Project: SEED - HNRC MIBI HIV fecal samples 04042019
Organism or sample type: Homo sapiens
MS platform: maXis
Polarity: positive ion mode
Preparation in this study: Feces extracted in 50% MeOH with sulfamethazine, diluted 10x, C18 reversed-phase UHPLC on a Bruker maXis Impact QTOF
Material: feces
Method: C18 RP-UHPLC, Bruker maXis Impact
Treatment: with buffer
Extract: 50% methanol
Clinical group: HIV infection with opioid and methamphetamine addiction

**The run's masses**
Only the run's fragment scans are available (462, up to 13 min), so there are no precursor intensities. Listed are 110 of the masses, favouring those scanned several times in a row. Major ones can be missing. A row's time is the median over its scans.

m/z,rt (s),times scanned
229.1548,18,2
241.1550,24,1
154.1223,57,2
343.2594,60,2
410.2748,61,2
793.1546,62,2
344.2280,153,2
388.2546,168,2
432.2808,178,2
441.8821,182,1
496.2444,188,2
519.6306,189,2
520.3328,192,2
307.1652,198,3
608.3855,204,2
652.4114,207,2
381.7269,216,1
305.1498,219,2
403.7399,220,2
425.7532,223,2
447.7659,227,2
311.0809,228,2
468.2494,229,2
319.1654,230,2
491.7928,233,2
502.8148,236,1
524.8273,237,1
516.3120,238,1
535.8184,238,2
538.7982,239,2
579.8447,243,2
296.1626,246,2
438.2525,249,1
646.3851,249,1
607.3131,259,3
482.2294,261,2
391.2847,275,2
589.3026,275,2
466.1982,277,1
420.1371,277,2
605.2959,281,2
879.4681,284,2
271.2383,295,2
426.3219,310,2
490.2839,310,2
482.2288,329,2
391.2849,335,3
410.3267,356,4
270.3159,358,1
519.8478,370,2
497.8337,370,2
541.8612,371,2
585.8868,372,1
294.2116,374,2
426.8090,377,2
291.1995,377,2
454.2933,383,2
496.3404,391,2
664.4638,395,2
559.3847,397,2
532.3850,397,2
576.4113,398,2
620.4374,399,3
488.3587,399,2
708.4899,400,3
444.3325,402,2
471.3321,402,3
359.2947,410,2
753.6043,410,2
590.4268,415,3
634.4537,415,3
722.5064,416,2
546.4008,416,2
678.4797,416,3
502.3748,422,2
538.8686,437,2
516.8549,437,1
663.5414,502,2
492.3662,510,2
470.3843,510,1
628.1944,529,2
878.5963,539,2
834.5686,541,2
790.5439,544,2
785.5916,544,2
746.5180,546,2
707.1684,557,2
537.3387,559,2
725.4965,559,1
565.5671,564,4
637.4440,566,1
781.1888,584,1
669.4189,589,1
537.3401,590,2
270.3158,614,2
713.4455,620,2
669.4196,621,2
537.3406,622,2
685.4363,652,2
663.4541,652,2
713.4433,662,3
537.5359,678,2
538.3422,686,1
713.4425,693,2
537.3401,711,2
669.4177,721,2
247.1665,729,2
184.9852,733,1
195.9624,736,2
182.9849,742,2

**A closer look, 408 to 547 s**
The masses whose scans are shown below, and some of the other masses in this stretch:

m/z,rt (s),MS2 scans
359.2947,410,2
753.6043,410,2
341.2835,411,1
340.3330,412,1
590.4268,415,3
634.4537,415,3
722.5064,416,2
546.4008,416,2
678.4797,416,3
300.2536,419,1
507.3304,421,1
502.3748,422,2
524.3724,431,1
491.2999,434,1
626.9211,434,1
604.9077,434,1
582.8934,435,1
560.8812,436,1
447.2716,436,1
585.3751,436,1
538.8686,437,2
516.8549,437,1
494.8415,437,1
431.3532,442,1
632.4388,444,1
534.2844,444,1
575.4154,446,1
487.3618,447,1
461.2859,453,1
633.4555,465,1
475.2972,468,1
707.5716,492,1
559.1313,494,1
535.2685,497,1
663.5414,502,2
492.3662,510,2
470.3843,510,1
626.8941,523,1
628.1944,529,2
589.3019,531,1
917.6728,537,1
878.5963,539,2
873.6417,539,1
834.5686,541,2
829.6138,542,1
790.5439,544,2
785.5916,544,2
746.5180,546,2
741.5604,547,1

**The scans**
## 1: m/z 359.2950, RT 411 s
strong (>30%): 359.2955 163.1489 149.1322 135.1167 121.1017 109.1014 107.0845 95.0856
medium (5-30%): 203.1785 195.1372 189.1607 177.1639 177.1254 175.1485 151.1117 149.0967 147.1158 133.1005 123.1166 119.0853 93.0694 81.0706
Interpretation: Tentatively Lithocholic acid, CC(CCC(=O)O)C1CCC2C3CCC4CC(O)CCC4(C)C3CCC12C (C24H40O3, [M+H-H2O]+). (p = 0.60). Class: Steroids and steroid derivatives.
Ranked candidates for C24H40O3 [M+H-H2O]+: Lithocholic acid, CC(CCC(=O)O)C1CCC2C3CCC4CC(O)CCC4(C)C3CCC12C, p=0.60 | CC(CCC(=O)O)C1CCC2C3CCC4CCCC(O)C4(C)C3CCC12C, p=0.04 | 7alpha-Hydroxy-5beta-cholan-24-oic Acid, CC(CCC(=O)O)C1CCC2C3C(O)CC4CCCCC4(C)C3CCC12C, p=0.03 | other, p=0.33
Assigned peaks: m/z 81.0706 C6H9+ | m/z 93.0694 C7H9+ | m/z 95.0856 C7H11+ | m/z 107.0845 C8H11+ | m/z 109.1014 C8H13+ | m/z 119.0853 C9H11+ | m/z 121.1017 C9H13+ | m/z 123.1166 C9H15+ | m/z 133.1005 C10H13+ | m/z 135.1167 C10H15+ | m/z 147.1158 C11H15+ | m/z 149.0967 C10H13O+ | m/z 149.1322 C11H17+ | m/z 151.1117 C10H15O+ | m/z 175.1485 C13H19+ | m/z 177.1639 C13H21+ | m/z 195.1372 C12H19O2+ | m/z 203.1785 C15H23+ | m/z 359.2955 C24H39O2+ precursor

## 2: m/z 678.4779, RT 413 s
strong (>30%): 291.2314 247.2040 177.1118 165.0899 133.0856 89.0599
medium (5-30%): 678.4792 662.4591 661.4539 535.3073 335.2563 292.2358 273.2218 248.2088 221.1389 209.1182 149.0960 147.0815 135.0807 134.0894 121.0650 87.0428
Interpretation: [M+NH4]+ of C35H64O11; a weak lead is CCCCCCCCCc1ccc(OCCOCCOCCOCCOCCOCCOCCOCCOCCOCCO)cc1 or something close to it. (p = 0.51).
Ranked candidates for C35H64O11 [M+NH4]+: CCCCCCCCCc1ccc(OCCOCCOCCOCCOCCOCCOCCOCCOCCOCCO)cc1, p=0.27 | CCCCCCC(C)(C)c1ccc(OCCOCCOCCOCCOCCOCCOCCOCCOCCOCCO)cc1, p=0.16 | CC(C)CC(C)CC(C)c1ccc(OCCOCCOCCOCCOCCOCCOCCOCCOCCOCCO)cc1, p=0.04 | other, p=0.53
Assigned peaks: m/z 89.0599 C4H9O2+ | m/z 121.0650 C8H9O+ | m/z 133.0856 C6H13O3+ | m/z 135.0807 C9H11O+ | m/z 149.0960 C10H13O+ | m/z 165.0899 C10H13O2+ | m/z 177.1118 C8H17O4+ | m/z 247.2040 C17H27O+ | m/z 273.2218 C19H29O+ | m/z 291.2314 C19H31O2+ | m/z 335.2563 C21H35O3+ | m/z 678.4792 C35H68NO11+ precursor

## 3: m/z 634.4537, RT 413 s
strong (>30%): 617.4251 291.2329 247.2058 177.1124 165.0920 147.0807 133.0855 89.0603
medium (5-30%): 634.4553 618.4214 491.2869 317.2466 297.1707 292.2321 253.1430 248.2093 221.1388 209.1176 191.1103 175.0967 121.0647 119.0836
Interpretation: Tentatively Nonoxynol-9, CCCCCCCCCc1ccc(OCCOCCOCCOCCOCCOCCOCCOCCOCCO)cc1 (C33H60O10, [M+NH4]+). (p = 0.53). Class: Phenol ethers.
Ranked candidates for C33H60O10 [M+NH4]+: Nonoxynol-9, CCCCCCCCCc1ccc(OCCOCCOCCOCCOCCOCCOCCOCCOCCO)cc1, p=0.53 | CCC(C)CCC(CC)c1ccc(OCCOCCOCCOCCOCCOCCOCCOCCOCCO)cc1, p=0.07 | CCC(C)CC(C)(CC)c1ccc(OCCOCCOCCOCCOCCOCCOCCOCCOCCO)cc1, p=0.06 | CCCCCCC(C)(C)c1ccc(OCCOCCOCCOCCOCCOCCOCCOCCOCCO)cc1, p=0.05 | other, p=0.29
Assigned peaks: m/z 89.0603 C4H9O2+ | m/z 121.0647 C8H9O+ | m/z 133.0855 C6H13O3+ | m/z 147.0807 C10H11O+ | m/z 175.0967 C8H15O4+ | m/z 177.1124 C8H17O4+ | m/z 209.1176 C12H17O3+ | m/z 221.1388 C10H21O5+ | m/z 247.2058 C17H27O+ | m/z 253.1430 C14H21O4+ | m/z 317.2466 C21H33O2+ | m/z 617.4251 C33H61O10+ loss of NH3 | m/z 618.4214 C32H60NO10+ loss of CH4 | m/z 634.4553 C33H64NO10+ precursor

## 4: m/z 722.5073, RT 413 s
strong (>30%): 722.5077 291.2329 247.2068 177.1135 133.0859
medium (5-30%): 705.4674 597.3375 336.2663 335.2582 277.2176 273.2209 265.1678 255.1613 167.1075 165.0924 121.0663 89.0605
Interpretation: Best ion formula, uncertain: C37H72NO12+. This scan alone may not settle the call. (p = 0.75).
Assigned peaks: m/z 89.0605 C4H9O2+ | m/z 133.0859 C6H13O3+ | m/z 177.1135 C11H15NO+• | m/z 255.1613 C17H21NO+• | m/z 265.1678 C15H23NO3+• | m/z 273.2209 C19H29O+ | m/z 335.2582 C21H35O3+ | m/z 336.2663 C24H34N+ | m/z 722.5077 C37H72NO12+ precursor

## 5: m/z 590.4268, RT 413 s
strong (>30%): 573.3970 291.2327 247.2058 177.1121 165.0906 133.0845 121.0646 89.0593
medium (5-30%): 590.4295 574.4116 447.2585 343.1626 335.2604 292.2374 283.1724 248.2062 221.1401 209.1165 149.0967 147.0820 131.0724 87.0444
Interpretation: Ion formula C31H60NO9+; adduct and structure open. (p = 1.00). Class: Benzene and substituted derivatives.
Assigned peaks: m/z 87.0444 C4H7O2+ | m/z 121.0646 C8H9O+ | m/z 149.0967 C10H13O+ | m/z 165.0906 C10H13O2+ | m/z 209.1165 C12H17O3+ | m/z 247.2058 C17H27O+ | m/z 447.2585 C22H39O9+ | m/z 573.3970 C31H57O9+ loss of NH3 | m/z 590.4295 C31H60NO9+ precursor

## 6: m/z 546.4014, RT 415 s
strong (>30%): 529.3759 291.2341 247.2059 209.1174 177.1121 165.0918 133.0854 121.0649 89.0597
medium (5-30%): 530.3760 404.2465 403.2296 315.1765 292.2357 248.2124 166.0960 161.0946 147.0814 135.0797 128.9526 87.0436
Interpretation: C29H56NO8+; most likely C29H52O8 as [M+NH4]+. No structure assigned. This scan alone may not settle the call. (p = 0.85).
Ranked candidates for C29H52O8 [M+NH4]+: CCCCCCCCCc1ccc(OCCOCCOCCOCCOCCOCCOCCO)cc1, p=0.17 | CCCCCCC(C)(C)c1ccc(OCCOCCOCCOCCOCCOCCOCCO)cc1, p=0.13 | other, p=0.70
Assigned peaks: m/z 87.0436 C4H7O2+ | m/z 121.0649 C8H9O+ | m/z 135.0797 C9H11O+ | m/z 209.1174 C12H17O3+ | m/z 247.2059 C17H27O+ | m/z 248.2124 C17H28O+•

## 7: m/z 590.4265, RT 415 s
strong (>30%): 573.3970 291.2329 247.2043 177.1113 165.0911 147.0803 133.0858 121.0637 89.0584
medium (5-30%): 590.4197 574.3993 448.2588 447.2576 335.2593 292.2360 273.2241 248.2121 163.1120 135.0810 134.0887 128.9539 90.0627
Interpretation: Ion formula C31H60NO9+; adduct and structure open. (p = 1.00). Class: Benzene and substituted derivatives.
Assigned peaks: m/z 121.0637 C8H9O+ | m/z 135.0810 C9H11O+ | m/z 147.0803 C10H11O+ | m/z 163.1120 C11H15O+ | m/z 165.0911 C10H13O2+ | m/z 247.2043 C17H27O+ | m/z 248.2121 C17H28O+• | m/z 447.2576 C22H39O9+ | m/z 573.3970 C31H57O9+ loss of NH3 | m/z 590.4197 C31H60NO9+ precursor

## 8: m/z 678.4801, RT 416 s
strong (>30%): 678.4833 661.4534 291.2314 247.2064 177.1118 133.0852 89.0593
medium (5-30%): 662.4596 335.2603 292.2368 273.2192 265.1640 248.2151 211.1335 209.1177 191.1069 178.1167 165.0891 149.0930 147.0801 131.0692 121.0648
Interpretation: [M+NH4]+ of C35H64O11; a weak lead is CCCCCCCCCc1ccc(OCCOCCOCCOCCOCCOCCOCCOCCOCCOCCO)cc1 or something close to it. (p = 0.51).
Ranked candidates for C35H64O11 [M+NH4]+: CCCCCCCCCc1ccc(OCCOCCOCCOCCOCCOCCOCCOCCOCCOCCO)cc1, p=0.27 | CCCCCCC(C)(C)c1ccc(OCCOCCOCCOCCOCCOCCOCCOCCOCCOCCO)cc1, p=0.16 | CC(C)CC(C)CC(C)c1ccc(OCCOCCOCCOCCOCCOCCOCCOCCOCCOCCO)cc1, p=0.04 | other, p=0.53
Assigned peaks: m/z 89.0593 C4H9O2+ | m/z 121.0648 C8H9O+ | m/z 131.0692 C6H11O3+ | m/z 133.0852 C6H13O3+ | m/z 147.0801 C10H11O+ | m/z 177.1118 C8H17O4+ | m/z 191.1069 C12H15O2+ | m/z 209.1177 C12H17O3+ | m/z 265.1640 C12H25O6+ | m/z 291.2314 C19H31O2+ | m/z 335.2603 C24H33N+• | m/z 661.4534 C35H65O11+ loss of NH3 | m/z 678.4833 C35H68NO11+ precursor

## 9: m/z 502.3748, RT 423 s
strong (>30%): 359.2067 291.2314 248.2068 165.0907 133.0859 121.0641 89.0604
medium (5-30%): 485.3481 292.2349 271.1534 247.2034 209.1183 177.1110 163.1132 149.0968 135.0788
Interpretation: Best ion formula, uncertain: C27H52NO7+. This scan alone may not settle the call. (p = 0.85).
Assigned peaks: m/z 121.0641 C8H9O+ | m/z 165.0907 C10H13O2+ | m/z 271.1534 C14H23O5+ | m/z 359.2067 C18H31O7+ | m/z 485.3481 C27H49O7+ loss of NH3

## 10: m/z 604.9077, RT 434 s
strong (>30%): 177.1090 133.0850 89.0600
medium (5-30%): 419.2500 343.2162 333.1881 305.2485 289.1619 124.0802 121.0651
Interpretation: Fragments with one fitting formula: 121.0651 C8H9O+, 89.0600 C4H9O2+. No formula scored well. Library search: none.

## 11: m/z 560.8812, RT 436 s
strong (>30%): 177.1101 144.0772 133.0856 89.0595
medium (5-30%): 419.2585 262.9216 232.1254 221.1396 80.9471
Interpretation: Fragments with one fitting formula: 133.0856 C6H13O3+, 89.0595 C4H9O2+. No formula scored well. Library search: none.

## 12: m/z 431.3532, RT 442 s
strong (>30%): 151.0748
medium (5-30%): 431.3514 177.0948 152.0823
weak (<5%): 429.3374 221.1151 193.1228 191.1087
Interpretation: C28H47O3+; most likely C28H46O3 as [M+H]+. No structure assigned. (p = 0.83). Class: Prenol lipids.
Ranked candidates for C28H46O3 [M+H]+: Cc1c(O)cc2c(c1C)OC(C)(CCCC(C)CCCC(C)CCCC(C)C=O)CC2 (in silico), p=0.08 | Cc1c(O)cc2c(c1C)OC(C)(CCCC(C)CCCC(C)CCCC(C)C)CC2=O, p=0.04 | Cc1c(O)cc2c(c1C)OC(C)(CCCC(C)CCCC(C)CCC1OC1(C)C)CC2 (in silico), p=0.03 | other, p=0.85
Assigned peaks: m/z 151.0748 C9H11O2+ | m/z 152.0823 C9H12O2+• | m/z 193.1228 C12H17O2+ | m/z 431.3514 C28H47O3+ precursor

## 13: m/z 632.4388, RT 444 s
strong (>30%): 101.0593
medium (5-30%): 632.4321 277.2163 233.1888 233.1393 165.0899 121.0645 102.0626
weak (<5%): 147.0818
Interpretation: C33H62NO10+; most likely C33H58O10 as [M+NH4]+. No structure assigned. (p = 0.98).
Ranked candidates for C33H58O10 [M+NH4]+: CCC(=O)OCCOCCOCCOCCOCCOCCOCCOCCOc1ccc(C(C)(C)CC(C)(C)C)cc1 (in silico), p=0.08 | CCCCCCCCc1ccc(OCCOCCOCCOCCOCCOCCOCCOCCC(=O)OCC)cc1, p=0.03 | other, p=0.89
Assigned peaks: m/z 101.0593 C5H9O2+ | m/z 121.0645 C8H9O+ | m/z 165.0899 C10H13O2+ | m/z 233.1888 C16H25O+ | m/z 277.2163 C18H29O2+ | m/z 632.4321 C33H62NO10+ precursor

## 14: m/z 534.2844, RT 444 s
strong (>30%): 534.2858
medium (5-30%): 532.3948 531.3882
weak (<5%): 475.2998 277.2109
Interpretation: Best ion formula, uncertain: C27H45NNaO6S+. This scan alone may not settle the call.

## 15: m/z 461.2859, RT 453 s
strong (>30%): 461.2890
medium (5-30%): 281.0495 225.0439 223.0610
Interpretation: Reads as siloxane background ion. This scan alone may not settle the call. (p = 0.89)

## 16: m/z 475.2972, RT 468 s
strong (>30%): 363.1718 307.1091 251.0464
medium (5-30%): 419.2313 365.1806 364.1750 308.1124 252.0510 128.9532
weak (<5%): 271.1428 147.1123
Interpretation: C28H44O4P+; most likely C28H43O4P as [M+H]+. No structure assigned. (p = 0.90). Class: Organic phosphoric acids and derivatives.
Assigned peaks: m/z 251.0464 C12H12O4P+ | m/z 307.1091 C16H20O4P+ | m/z 363.1718 C20H28O4P+

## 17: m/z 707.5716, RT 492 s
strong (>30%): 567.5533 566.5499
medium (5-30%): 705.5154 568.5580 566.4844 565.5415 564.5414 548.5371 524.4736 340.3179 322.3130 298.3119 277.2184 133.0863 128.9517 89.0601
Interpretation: Precursor loses C2H8NO4P to 566.5499. Fragments with one fitting formula: 133.0863 C6H13O3+, 89.0601 C4H9O2+. No formula scored well. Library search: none.

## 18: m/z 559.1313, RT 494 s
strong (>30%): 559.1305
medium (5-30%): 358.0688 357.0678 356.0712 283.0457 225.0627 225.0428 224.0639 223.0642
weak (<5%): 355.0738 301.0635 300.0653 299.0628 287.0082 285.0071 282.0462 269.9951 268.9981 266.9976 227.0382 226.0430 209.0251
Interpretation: Reads as siloxane background ion. This scan alone may not settle the call. (p = 0.93)

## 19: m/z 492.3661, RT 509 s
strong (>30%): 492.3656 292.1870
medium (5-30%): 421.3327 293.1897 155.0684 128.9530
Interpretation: C27H51NNaO5+; most likely C27H51NO5 as [M+Na]+. No structure assigned. (p = 0.78). Class: Carboxylic acids and derivatives.
Assigned peaks: m/z 155.0684 C6H12NaO3+ | m/z 292.1870 C15H27NNaO3+ | m/z 492.3656 C27H51NNaO5+ precursor

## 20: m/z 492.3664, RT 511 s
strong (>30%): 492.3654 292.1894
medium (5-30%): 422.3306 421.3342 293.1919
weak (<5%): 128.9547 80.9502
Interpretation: Ion formula C27H51NNaO5+; adduct and structure open. This ion alone may not settle the call.

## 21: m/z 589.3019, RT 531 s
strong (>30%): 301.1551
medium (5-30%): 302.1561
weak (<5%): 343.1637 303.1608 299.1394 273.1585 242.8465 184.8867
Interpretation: C33H41N4O6+; most likely C33H40N4O6 as [M+H]+. No structure assigned. (p = 0.78). Class: Tetrapyrroles and derivatives.
Ranked candidates for C33H40N4O6 [M+H]+: CCC1=C(C)C(=Cc2[nH]c(Cc3[nH]c(C=C4NC(=O)C(CC)=C4C)c(C)c3CCC(=O)O)c(CCC(=O)O)c2C)NC1=O, p=0.25 | CCC1=C(C)C(=Cc2[nH]c(Cc3[nH]c(C=C4NC(=O)C(C)=C4CC)c(C)c3CCC(=O)O)c(CCC(=O)O)c2C)NC1=O, p=0.20 | CCC1=C(C)C(=O)N=C1Cc1[nH]c(Cc2[nH]c(CC3=NC(=O)C(C)=C3CC)c(C)c2CCC(=O)O)c(CCC(=O)O)c1C, p=0.06 | CCC1=C(C)C(=O)NC1=Cc1[nH]c(Cc2[nH]c(CC3=NC(=O)C(C)=C3CC)c(CCC(=O)O)c2C)c(C)c1CCC(=O)O, p=0.04 | other, p=0.45
Assigned peaks: m/z 301.1551 C17H21N2O3+

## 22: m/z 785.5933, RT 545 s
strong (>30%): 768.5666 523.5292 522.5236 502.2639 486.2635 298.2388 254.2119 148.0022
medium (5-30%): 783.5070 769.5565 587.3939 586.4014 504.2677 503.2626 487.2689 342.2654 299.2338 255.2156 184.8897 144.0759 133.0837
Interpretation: Precursor loses NH3 to 768.5666. Fragments with one fitting formula: 144.0759 C5H10N3O2+. No formula scored well. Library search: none.

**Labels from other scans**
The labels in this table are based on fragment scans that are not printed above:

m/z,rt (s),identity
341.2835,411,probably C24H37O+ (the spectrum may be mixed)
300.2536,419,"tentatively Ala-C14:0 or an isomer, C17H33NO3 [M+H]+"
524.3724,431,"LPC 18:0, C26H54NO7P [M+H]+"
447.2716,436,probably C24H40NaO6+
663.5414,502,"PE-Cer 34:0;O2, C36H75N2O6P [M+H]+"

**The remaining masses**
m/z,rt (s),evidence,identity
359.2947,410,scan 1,"tentatively Lithocholic acid, C24H40O3 [M+H-H2O]+"
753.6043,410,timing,probably [2M+H]+ of the molecule that gives 359.2947 (tentatively Lithocholic acid)
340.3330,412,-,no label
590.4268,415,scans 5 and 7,"C31H60NO9+, in a PEG-type series, so probably a contaminant"
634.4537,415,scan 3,"tentatively Nonoxynol-9, C33H60O10 [M+NH4]+, usually a lab contaminant"
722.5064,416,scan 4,"tentatively C37H72NO12+, in a PEG-type series, so probably a contaminant"
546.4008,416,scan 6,"probably C29H52O8 [M+NH4]+, in a PEG-type series, so probably a contaminant"
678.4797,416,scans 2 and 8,"tentatively CCCCCCCCCc1ccc(OCCOCCOCCOCCOCCOCCOCCOCCOCCOCCO)cc1 or an isomer, C35H64O11 [M+NH4]+, usually a lab contaminant"
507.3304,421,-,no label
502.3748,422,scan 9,"tentatively C27H52NO7+, in a PEG-type series, so probably a contaminant"
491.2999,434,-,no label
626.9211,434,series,"probably a PEG-type polymer or detergent, in a series with steps of C2H4O"
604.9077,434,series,"probably a PEG-type polymer or detergent, in a series with steps of C2H4O"
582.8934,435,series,"probably a PEG-type polymer or detergent, in a series with steps of C2H4O"
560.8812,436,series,"probably a PEG-type polymer or detergent, in a series with steps of C2H4O"
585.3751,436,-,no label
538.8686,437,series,"probably a PEG-type polymer or detergent, in a series with steps of C2H4O"
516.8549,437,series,"probably a PEG-type polymer or detergent, in a series with steps of C2H4O"
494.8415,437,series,"probably a PEG-type polymer or detergent, in a series with steps of C2H4O"
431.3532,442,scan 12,probably C28H46O3 [M+H]+
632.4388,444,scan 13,probably C33H58O10 [M+NH4]+
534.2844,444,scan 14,tentatively C27H45NNaO6S+
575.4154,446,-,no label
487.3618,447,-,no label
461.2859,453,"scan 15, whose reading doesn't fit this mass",no label
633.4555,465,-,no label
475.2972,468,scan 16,probably C28H43O4P [M+H]+
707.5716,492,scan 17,no label
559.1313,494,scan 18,probably a siloxane background ion
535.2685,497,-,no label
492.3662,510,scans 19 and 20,probably C27H51NO5 [M+Na]+
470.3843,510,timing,probably [M+H]+ of the molecule that gives 492.3662 (C27H51NO5)
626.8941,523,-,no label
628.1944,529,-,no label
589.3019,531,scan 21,probably C33H40N4O6 [M+H]+
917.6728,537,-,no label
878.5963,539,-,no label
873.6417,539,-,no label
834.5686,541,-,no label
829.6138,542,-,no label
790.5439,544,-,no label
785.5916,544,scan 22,no label
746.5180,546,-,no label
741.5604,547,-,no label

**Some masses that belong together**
- At 410 s, 2 masses probably come from one molecule, tentatively Lithocholic acid (C24H40O3): 359.2947 [M+H-H2O]+ and 753.6043 [2M+H]+.
- At 510 s, 2 masses probably come from one molecule, C27H51NO5: 492.3662 [M+Na]+ and 470.3843 [M+H]+.